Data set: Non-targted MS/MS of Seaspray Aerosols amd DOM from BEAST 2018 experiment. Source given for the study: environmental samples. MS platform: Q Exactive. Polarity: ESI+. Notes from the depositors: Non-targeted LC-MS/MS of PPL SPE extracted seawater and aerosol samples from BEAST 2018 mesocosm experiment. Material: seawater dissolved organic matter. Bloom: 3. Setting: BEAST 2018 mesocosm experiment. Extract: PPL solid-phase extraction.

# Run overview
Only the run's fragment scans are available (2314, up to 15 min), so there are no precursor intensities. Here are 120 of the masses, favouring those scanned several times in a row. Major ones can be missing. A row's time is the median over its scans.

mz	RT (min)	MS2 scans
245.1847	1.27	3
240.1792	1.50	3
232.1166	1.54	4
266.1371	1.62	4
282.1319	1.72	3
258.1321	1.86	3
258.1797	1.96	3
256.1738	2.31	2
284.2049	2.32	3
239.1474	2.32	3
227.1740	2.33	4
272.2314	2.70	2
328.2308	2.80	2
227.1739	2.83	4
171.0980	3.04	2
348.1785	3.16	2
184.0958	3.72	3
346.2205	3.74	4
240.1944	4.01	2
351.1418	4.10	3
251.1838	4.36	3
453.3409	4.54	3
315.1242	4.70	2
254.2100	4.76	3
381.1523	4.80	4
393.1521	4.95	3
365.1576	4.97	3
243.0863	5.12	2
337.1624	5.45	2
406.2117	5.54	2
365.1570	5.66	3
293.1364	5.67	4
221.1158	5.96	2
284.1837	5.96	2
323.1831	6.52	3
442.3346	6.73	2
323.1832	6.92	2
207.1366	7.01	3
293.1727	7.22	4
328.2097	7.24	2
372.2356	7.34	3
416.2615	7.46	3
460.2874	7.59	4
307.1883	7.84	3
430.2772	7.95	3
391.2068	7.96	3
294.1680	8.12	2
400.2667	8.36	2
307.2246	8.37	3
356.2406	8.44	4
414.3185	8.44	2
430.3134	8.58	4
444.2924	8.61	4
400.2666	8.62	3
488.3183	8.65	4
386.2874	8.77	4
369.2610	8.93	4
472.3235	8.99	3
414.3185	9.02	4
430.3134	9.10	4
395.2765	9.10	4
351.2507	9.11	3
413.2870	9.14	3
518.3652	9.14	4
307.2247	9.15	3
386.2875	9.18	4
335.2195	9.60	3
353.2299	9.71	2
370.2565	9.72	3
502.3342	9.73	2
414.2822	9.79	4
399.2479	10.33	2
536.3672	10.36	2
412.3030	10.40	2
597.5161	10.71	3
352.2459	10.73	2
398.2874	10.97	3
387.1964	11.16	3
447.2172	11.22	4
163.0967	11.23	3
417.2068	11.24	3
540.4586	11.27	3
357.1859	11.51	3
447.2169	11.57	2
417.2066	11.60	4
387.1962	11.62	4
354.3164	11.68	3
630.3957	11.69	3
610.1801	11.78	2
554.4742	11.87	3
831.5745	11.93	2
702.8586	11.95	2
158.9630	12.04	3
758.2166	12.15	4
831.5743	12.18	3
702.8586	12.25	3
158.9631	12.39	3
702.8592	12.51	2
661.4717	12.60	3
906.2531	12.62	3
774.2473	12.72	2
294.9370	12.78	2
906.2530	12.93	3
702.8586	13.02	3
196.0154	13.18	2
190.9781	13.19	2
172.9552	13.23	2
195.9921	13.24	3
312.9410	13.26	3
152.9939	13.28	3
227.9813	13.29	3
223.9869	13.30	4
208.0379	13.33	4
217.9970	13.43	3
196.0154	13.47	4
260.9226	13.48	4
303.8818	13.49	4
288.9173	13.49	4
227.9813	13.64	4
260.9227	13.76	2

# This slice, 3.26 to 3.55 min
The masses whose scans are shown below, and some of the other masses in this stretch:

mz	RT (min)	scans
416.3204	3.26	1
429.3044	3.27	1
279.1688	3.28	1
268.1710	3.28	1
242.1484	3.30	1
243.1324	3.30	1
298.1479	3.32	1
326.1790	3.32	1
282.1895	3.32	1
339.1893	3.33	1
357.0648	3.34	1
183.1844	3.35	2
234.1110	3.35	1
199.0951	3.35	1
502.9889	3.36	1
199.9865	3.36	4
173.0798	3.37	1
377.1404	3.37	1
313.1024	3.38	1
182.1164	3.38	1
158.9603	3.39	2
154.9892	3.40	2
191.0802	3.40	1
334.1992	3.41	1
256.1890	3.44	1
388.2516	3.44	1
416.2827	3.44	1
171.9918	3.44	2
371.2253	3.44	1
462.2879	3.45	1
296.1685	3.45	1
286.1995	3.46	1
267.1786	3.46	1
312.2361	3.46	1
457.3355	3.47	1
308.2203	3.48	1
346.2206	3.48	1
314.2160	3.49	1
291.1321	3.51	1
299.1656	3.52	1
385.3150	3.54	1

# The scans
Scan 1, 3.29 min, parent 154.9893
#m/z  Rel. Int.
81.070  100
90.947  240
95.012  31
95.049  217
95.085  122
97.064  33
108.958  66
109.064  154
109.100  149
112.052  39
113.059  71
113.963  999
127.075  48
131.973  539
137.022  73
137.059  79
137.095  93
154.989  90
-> Likely iron adduct ion: FeC4H7N2O+. Confidence 0.92.

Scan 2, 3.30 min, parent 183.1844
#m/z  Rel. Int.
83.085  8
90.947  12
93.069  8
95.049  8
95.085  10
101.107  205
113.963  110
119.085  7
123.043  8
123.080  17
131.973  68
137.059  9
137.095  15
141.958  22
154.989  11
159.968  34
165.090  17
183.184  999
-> Likely formula C11H22N2 ([M+H]+, ion C11H23N2+).

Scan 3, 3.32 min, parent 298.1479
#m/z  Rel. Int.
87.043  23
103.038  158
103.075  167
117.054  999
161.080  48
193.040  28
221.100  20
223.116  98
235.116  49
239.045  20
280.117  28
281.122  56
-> Tentatively COC(=O)COCCOCCOCCOCC(=O)O (C11H20O8, [M+NH4]+). Confidence 0.57. Class: Carboxylic acids and derivatives.
Peaks:
- 281.122 C11H21O8+ (NH3 lost)
- 235.116 C10H19O6+ (CH5NO2 lost)
- 223.116 C9H19O6+ (C2H5NO2 lost)
- 161.080 C7H13O4+
- 117.054 C5H9O3+
- 103.075 C5H11O2+
- 103.038 C4H7O3+
Candidates for C11H20O8 [M+NH4]+, with the chance of each:
- COC(=O)COCCOCCOCCOCC(=O)O, p=0.57
- none of these, p=0.43

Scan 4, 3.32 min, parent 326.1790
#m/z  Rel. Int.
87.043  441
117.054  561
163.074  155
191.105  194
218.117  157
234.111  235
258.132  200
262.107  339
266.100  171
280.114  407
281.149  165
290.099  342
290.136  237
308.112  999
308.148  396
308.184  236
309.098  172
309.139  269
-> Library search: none. No confident formula. Small ions: 117.054 C5H9O3+, 87.043 C4H7O2+.

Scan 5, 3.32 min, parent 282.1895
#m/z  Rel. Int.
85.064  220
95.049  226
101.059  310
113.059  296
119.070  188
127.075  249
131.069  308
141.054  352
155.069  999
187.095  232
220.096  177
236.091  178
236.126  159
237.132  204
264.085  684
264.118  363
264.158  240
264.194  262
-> Best ion formula, uncertain: C12H28NO6+. Another ion of the same compound would help confirm this. Confidence 0.56.
Peaks:
- 237.132 C10H21O6+ (C2H7N lost)
- 187.095 C9H15O4+
- 155.069 C8H11O3+
- 141.054 C7H9O3+
- 131.069 C6H11O3+
- 127.075 C7H11O2+
- 119.070 C5H11O3+
- 113.059 C6H9O2+
- 101.059 C5H9O2+
- 95.049 C6H7O+
- 85.064 C5H9O+

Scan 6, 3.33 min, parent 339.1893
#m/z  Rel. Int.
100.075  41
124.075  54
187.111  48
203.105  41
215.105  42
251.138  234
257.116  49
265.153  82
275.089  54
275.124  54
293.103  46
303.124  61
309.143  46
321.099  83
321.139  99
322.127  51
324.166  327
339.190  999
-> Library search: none. No confident formula. Small ions: 124.075 C7H10NO+, 100.075 C5H10NO+.

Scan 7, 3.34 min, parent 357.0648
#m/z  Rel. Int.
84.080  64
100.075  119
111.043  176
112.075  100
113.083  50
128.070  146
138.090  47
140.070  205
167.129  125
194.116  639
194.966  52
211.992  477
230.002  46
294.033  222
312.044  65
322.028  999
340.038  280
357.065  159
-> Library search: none. Tentative formulas, best first: C15H18ClN2O4S+ 0.54; C14H18N2O5PS+ 0.43. The first would be C15H17ClN2O4S as [M+H]+. Assuming C15H18ClN2O4S+: assigned product ions: 340.038 C15H15ClNO4S+, 322.028 C15H13ClNO3S+, 312.044 C14H15ClNO3S+, 294.033 C14H13ClNO2S+, 230.002 C9H9ClNO2S+, 211.992 C9H7ClNOS+, 194.966 C9H4ClOS+, 194.116 C11H16NO2+, 140.070 C7H10NO2+, 138.090 C8H12NO+, 128.070 C6H10NO2+, 112.075 C6H10NO+, 111.043 C6H7O2+, 100.075 C5H10NO+, 84.080 C5H10N+. Neutral losses: NH3 to 340.038, H2O + NH3 to 322.028.

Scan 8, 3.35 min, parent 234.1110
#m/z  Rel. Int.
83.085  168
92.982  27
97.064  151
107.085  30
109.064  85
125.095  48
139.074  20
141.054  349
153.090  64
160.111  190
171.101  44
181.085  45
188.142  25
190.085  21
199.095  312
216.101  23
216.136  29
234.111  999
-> Composition C13H16NO3+; not identified further. Confidence 0.98.
Peaks:
- 234.111 precursor
- 216.101 C13H14NO2+ (H2O lost)
- 190.085 C11H12NO2+ (C2H4O lost)
- 181.085 C10H13O3+ (C3H3N lost)
- 160.111 C11H14N+ (C2H2O3 lost)
- 153.090 C9H13O2+ (C4H3NO lost)
- 141.054 C7H9O3+ (C6H7N lost)
- 139.074 C8H11O2+ (C5H5NO lost)
- 125.095 C8H13O+
- 109.064 C7H9O+
- 107.085 C8H11+
- 97.064 C6H9O+
- 83.085 C6H11+

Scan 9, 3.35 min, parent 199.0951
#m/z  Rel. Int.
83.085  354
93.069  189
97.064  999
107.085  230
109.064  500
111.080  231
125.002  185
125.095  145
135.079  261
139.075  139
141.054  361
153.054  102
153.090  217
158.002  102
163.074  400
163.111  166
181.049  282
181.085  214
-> Composition C10H15O4+; not identified further. Confidence 1.00.
Peaks:
- 181.085 C10H13O3+ (H2O lost)
- 163.074 C10H11O2+ (2 H2O lost)
- 153.090 C9H13O2+ (CH2O2 lost)
- 153.054 C8H9O3+ (C2H6O lost)
- 141.054 C7H9O3+ (C3H6O lost)
- 139.075 C8H11O2+ (C2H4O2 lost)
- 135.079 C9H11O+ (CH2O2 + H2O lost)
- 125.095 C8H13O+ (C2H2O3 lost)
- 111.080 C7H11O+ (C3H4O3 lost)
- 109.064 C7H9O+ (C3H6O3 lost)
- 107.085 C8H11+ (C2H4O4 lost)
- 97.064 C6H9O+
- 93.069 C7H9+
- 83.085 C6H11+

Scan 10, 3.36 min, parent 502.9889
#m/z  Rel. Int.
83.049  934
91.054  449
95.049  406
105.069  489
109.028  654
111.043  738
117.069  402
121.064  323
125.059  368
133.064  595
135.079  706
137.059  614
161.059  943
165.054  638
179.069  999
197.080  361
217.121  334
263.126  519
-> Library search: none. No confident formula. Small ions: 137.059 C8H9O2+, 135.079 C9H11O+, 125.059 C7H9O2+, 121.064 C8H9O+, 117.069 C9H9+, 111.043 C6H7O2+, 109.028 C6H5O2+, 105.069 C8H9+, 95.049 C6H7O+, 91.054 C7H7+, 83.049 C5H7O+. Possible markers: 91.054 (benzyl or tropylium).

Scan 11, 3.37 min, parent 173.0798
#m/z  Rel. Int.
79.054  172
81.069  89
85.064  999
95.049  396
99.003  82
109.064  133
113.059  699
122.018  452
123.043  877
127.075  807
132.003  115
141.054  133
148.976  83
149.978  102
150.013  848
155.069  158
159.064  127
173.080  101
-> Likely formula C8H12O4 ([M+H]+, ion C8H13O4+). Confidence 0.85.
Peaks:
- 173.080 precursor
- 159.064 C7H11O4+ (CH2 lost)
- 155.069 C8H11O3+ (H2O lost)
- 141.054 C7H9O3+ (CH4O lost)
- 127.075 C7H11O2+ (CH2O2 lost)
- 123.043 C7H7O2+
- 113.059 C6H9O2+ (C2H4O2 lost)
- 109.064 C7H9O+ (CH2O2 + H2O lost)
- 95.049 C6H7O+ (C2H6O3 lost)
- 85.064 C5H9O+ (C3H4O3 lost)
- 81.069 C6H9+ (C2H4O4 lost)
- 79.054 C6H7+ (C2H6O4 lost)

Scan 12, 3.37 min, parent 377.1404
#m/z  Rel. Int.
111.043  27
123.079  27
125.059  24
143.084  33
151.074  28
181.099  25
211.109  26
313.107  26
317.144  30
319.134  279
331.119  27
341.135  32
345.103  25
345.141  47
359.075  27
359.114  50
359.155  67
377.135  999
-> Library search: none. No confident formula. Small ions: 143.084 C11H11+, 125.059 C7H9O2+, 123.079 C8H11O+, 111.043 C6H7O2+.

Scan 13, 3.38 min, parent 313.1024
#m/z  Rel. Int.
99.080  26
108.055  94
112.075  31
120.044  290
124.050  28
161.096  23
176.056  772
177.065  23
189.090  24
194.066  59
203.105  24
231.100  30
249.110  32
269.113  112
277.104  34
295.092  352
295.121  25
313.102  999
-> Level 3: C14H12N6O3 | [M+H]+ | Pteroic acid or isomer | Nc1nc(=O)c2nc(CNc3ccc(C(=O)O)cc3)cnc2[nH]1. (Organoheterocyclic compounds / Pteridines and derivatives).
Peaks:
- 313.102 precursor
- 295.092 C14H11N6O2+ (H2O lost)
- 269.113 C13H13N6O+ (CO2 lost)
- 194.066 C7H8N5O2+
- 177.065 C9H9N2O2+
- 176.056 C7H6N5O+
- 120.044 C7H6NO+
- 108.055 C5H6N3+

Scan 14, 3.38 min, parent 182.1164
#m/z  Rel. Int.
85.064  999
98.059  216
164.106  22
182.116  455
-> Likely formula C10H15NO2 ([M+H]+, ion C10H16NO2+). Confidence 0.76.
Peaks:
- 182.116 precursor
- 98.059 C5H8NO+ (C5H8O lost)
- 85.064 C5H9O+ (C5H7NO lost)

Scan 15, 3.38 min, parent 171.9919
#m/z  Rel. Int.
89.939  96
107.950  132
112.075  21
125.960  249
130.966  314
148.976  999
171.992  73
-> Reads as inorganic or metal-containing ion. Confidence 0.80.

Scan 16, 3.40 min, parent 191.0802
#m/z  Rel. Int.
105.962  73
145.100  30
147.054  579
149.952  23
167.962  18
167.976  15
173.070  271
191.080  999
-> Composition C10H11N2O2+; not identified further. Confidence 1.00.
Peaks:
- 191.080 precursor
- 173.070 C10H9N2O+ (H2O lost)
- 147.054 C8H7N2O+ (C2H4O lost)
Candidates for C10H10N2O2 [M+H]+, with the chance of each:
- 3-(2-Hydroxyethyl)quinazolin-4(3H)-one, O=c1c2ccccc2ncn1CCO, p=0.10
- none of these, p=0.90

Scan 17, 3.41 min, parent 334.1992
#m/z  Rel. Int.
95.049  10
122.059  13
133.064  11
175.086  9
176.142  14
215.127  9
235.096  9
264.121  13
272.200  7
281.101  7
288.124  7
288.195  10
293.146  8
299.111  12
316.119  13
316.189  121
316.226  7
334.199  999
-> Likely formula C19H27NO4 ([M+H]+, ion C19H28NO4+). Confidence 0.91.
Peaks:
- 334.199 precursor
- 316.189 C19H26NO3+ (H2O lost)
- 272.200 C18H26NO+ (CH2O3 lost)
- 264.121 C14H18NO4+ (C5H10 lost)
- 215.127 C11H19O4+
- 176.142 C12H18N+
- 133.064 C9H9O+
- 122.059 C7H8NO+
- 95.049 C6H7O+
Candidates for C19H27NO4 [M+H]+, with the chance of each:
- Drotebanol, COc1ccc2c(c1OC)C13CCN(C)C(C2)C1(O)CCC(O)C3, p=0.50
- none of these, p=0.50

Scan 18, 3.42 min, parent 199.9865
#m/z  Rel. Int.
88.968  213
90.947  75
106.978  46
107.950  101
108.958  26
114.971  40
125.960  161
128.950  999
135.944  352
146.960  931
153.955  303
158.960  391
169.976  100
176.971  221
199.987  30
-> Reads as inorganic or metal-containing ion. Confidence 0.80.

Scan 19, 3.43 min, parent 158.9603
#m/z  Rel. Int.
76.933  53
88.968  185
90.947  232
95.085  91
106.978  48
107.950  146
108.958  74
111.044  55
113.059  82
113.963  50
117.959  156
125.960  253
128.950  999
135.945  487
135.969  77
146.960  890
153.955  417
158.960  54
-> Reads as inorganic or metal-containing ion. Confidence 0.80.

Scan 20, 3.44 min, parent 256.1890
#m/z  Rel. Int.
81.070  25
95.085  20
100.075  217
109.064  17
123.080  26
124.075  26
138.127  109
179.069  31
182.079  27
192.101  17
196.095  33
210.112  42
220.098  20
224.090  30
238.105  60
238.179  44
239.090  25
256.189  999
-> Composition C14H26NO3+; not identified further. Confidence 0.99.
Peaks:
- 256.189 precursor
- 238.179 C14H24NO2+ (H2O lost)
- 138.127 C9H16N+
- 124.075 C7H10NO+
- 123.080 C8H11O+
- 109.064 C7H9O+
- 100.075 C5H10NO+
- 95.085 C7H11+
- 81.070 C6H9+

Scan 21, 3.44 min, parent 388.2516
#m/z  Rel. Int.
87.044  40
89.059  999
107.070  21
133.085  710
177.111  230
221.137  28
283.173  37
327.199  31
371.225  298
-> Best structure, with high confidence: Octaethylene glycol, OCCOCCOCCOCCOCCOCCOCCOCCO (C16H34O9, [M+NH4]+). Confidence 0.91. Class: Organooxygen compounds.
Peaks:
- 371.225 C16H35O9+ (NH3 lost)
- 177.111 C8H17O4+ (*CCOCCOCCOCCO)
- 133.085 C6H13O3+ (*CCOCCOCCO)
- 89.059 C4H9O2+ (*CCOCCO)
Candidates for C16H34O9 [M+NH4]+, with the chance of each:
- Octaethylene glycol, OCCOCCOCCOCCOCCOCCOCCOCCO, p=0.91
- none of these, p=0.09

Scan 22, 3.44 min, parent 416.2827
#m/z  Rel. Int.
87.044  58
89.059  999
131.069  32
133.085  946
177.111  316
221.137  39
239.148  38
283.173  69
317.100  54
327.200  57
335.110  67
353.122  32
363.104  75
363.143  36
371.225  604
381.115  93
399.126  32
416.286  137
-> Likely formula C18H38O9 ([M+NH4]+, ion C18H42NO9+). Confidence 0.96. Class: Organooxygen compounds.
Peaks:
- 416.286 precursor
- 371.225 C16H35O9+ (C2H7N lost)
- 327.200 C14H31O8+ (C4H11NO lost)
- 283.173 C12H27O7+
- 177.111 C8H17O4+
- 133.085 C6H13O3+
- 89.059 C4H9O2+
- 87.044 C4H7O2+

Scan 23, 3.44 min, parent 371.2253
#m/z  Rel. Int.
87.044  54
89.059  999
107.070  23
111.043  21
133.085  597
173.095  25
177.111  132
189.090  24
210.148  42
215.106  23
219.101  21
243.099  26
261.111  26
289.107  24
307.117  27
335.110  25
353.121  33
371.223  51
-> Appears at about the same time as scan 21, and the two masses fit one molecule, C16H34O9, as [M+NH4]+ there and [M+H]+ here. Tentatively Octaethylene glycol, OCCOCCOCCOCCOCCOCCOCCOCCO (C16H34O9, [M+H]+). Confidence 0.64.
Peaks:
- 371.223 precursor
- 177.111 C8H17O4+
- 133.085 C6H13O3+
- 89.059 C4H9O2+
- 87.044 C4H7O2+
Candidates for C16H34O9 [M+H]+, with the chance of each:
- Octaethylene glycol, OCCOCCOCCOCCOCCOCCOCCOCCO, p=0.64
- none of these, p=0.36

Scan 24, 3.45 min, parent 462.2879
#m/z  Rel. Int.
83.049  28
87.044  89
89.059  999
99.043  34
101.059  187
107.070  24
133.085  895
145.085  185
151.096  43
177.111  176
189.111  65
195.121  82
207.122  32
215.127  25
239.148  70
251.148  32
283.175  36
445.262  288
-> Likely formula C19H40O11 ([M+NH4]+, ion C19H44NO11+). Confidence 0.95.
Peaks:
- 445.262 C19H41O11+ (NH3 lost)
- 239.148 C10H23O6+
- 195.121 C8H19O5+
- 189.111 C9H17O4+
- 177.111 C8H17O4+
- 151.096 C6H15O4+
- 145.085 C7H13O3+
- 133.085 C6H13O3+
- 101.059 C5H9O2+
- 89.059 C4H9O2+
- 87.044 C4H7O2+
Candidates for C19H40O11 [M+NH4]+, with the chance of each:
- OCCOCCOCCOCCOCCOCCOCCOCCOCC(O)CO (in silico), p=0.08
- OCCOCCOCCOCCOCCOCCOCCOCCOCCOCO, p=0.03
- none of these, p=0.89

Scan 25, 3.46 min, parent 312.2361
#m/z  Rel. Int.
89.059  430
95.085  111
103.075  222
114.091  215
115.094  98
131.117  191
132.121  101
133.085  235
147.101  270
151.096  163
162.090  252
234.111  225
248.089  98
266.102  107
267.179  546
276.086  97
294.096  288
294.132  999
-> Best ion formula, uncertain: C14H34NO6+. Confidence 0.82.
Peaks:
- 267.179 C12H27O6+ (C2H7N lost)
- 151.096 C6H15O4+
- 147.101 C7H15O3+
- 133.085 C6H13O3+
- 103.075 C5H11O2+
- 95.085 C7H11+
- 89.059 C4H9O2+

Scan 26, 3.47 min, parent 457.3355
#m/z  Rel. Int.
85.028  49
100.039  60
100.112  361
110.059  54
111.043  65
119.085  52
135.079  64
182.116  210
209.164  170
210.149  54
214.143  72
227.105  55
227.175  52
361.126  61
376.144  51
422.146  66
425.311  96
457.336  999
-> Best ion formula, uncertain: C23H45N4O5+. Confidence 0.57.
Peaks:
- 457.336 precursor
- 227.175 C12H23N2O2+
- 227.105 C15H15O2+
- 214.143 C11H20NO3+
- 209.164 C12H21N2O+
- 182.116 C10H16NO2+
- 135.079 C9H11O+
- 119.085 C9H11+
- 111.043 C6H7O2+
- 110.059 C6H8NO+
- 100.112 C6H14N+
- 100.039 C4H6NO2+
- 85.028 C4H5O2+

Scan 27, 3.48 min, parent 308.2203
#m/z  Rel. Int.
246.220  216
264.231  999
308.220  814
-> Composition C18H30NO3+; not identified further. Another ion of the same compound would help confirm this. Confidence 0.93.
Peaks:
- 308.220 precursor
- 264.231 C17H30NO+ (CO2 lost)
- 246.220 C17H28N+ (CH2O3 lost)

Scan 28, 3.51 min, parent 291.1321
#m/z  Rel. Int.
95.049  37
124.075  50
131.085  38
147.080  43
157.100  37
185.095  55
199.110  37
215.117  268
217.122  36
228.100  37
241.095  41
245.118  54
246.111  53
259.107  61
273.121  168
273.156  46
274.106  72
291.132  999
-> Composition C15H19N2O4+; not identified further. Confidence 0.92.
Peaks:
- 291.132 precursor
- 274.106 C15H16NO4+ (NH3 lost)
- 273.121 C15H17N2O3+ (H2O lost)
- 259.107 C14H15N2O3+ (CH4O lost)
- 246.111 C14H16NO3+ (CH3NO lost)
- 241.095 C14H13N2O2+
- 228.100 C14H14NO2+ (CH5NO2 lost)
- 215.117 C13H15N2O+ (C2H4O3 lost)
- 199.110 C14H15O+ (CH4N2O3 lost)
- 185.095 C13H13O+
- 157.100 C12H13+
- 147.080 C10H11O+
- 131.085 C10H11+
- 124.075 C7H10NO+
- 95.049 C6H7O+

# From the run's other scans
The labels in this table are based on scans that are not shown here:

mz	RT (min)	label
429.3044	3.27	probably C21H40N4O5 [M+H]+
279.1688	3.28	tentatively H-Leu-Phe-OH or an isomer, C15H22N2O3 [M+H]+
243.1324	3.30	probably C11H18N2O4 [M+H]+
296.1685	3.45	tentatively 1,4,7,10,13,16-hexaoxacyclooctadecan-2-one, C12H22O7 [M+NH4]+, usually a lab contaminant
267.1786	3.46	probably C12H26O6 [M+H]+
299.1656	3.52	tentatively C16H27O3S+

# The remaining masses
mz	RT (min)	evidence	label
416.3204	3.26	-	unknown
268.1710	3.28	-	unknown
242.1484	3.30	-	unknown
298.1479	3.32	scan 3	tentatively COC(=O)COCCOCCOCCOCC(=O)O, C11H20O8 [M+NH4]+, usually a lab contaminant
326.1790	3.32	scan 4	unknown
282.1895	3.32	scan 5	tentatively C12H28NO6+
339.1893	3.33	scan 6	unknown
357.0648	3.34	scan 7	unknown
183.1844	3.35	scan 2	probably C11H22N2 [M+H]+
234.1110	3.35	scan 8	C13H16NO3+
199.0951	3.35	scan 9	C10H15O4+
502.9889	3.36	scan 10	unknown
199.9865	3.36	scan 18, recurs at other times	probably an inorganic or metal-containing ion (perhaps background, or a peak's tail)
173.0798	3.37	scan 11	probably C8H12O4 [M+H]+
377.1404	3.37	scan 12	unknown
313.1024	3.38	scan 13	tentatively Pteroic acid or an isomer, C14H12N6O3 [M+H]+
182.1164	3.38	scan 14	probably C10H15NO2 [M+H]+
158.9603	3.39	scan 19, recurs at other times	probably an inorganic or metal-containing ion (perhaps background, or a peak's tail)
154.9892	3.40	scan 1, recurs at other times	probably an iron adduct ion (perhaps background, or a peak's tail)
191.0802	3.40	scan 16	C10H11N2O2+
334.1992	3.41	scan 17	probably C19H27NO4 [M+H]+
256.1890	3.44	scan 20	C14H26NO3+
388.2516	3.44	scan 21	Octaethylene glycol, C16H34O9 [M+NH4]+, usually a lab contaminant
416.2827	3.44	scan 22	probably C18H38O9 [M+NH4]+, in a PEG-type series, so probably a contaminant
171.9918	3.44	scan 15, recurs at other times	probably an inorganic or metal-containing ion (perhaps background, or a peak's tail)
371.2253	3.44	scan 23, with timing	probably [M+H]+ of the molecule that gives 388.2516 (Octaethylene glycol), usually a lab contaminant
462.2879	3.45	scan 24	probably C19H40O11 [M+NH4]+, in a PEG-type series, so probably a contaminant
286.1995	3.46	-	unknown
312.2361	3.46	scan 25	tentatively C14H34NO6+
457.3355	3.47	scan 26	tentatively C23H45N4O5+
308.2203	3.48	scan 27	probably C18H30NO3+
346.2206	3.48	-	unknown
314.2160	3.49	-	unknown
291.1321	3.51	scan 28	C15H19N2O4+
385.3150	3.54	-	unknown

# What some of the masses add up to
- At 3.44 min, 2 masses probably come from one molecule, Octaethylene glycol (C16H34O9), usually a lab contaminant: 388.2516 [M+NH4]+ and 371.2253 [M+H]+.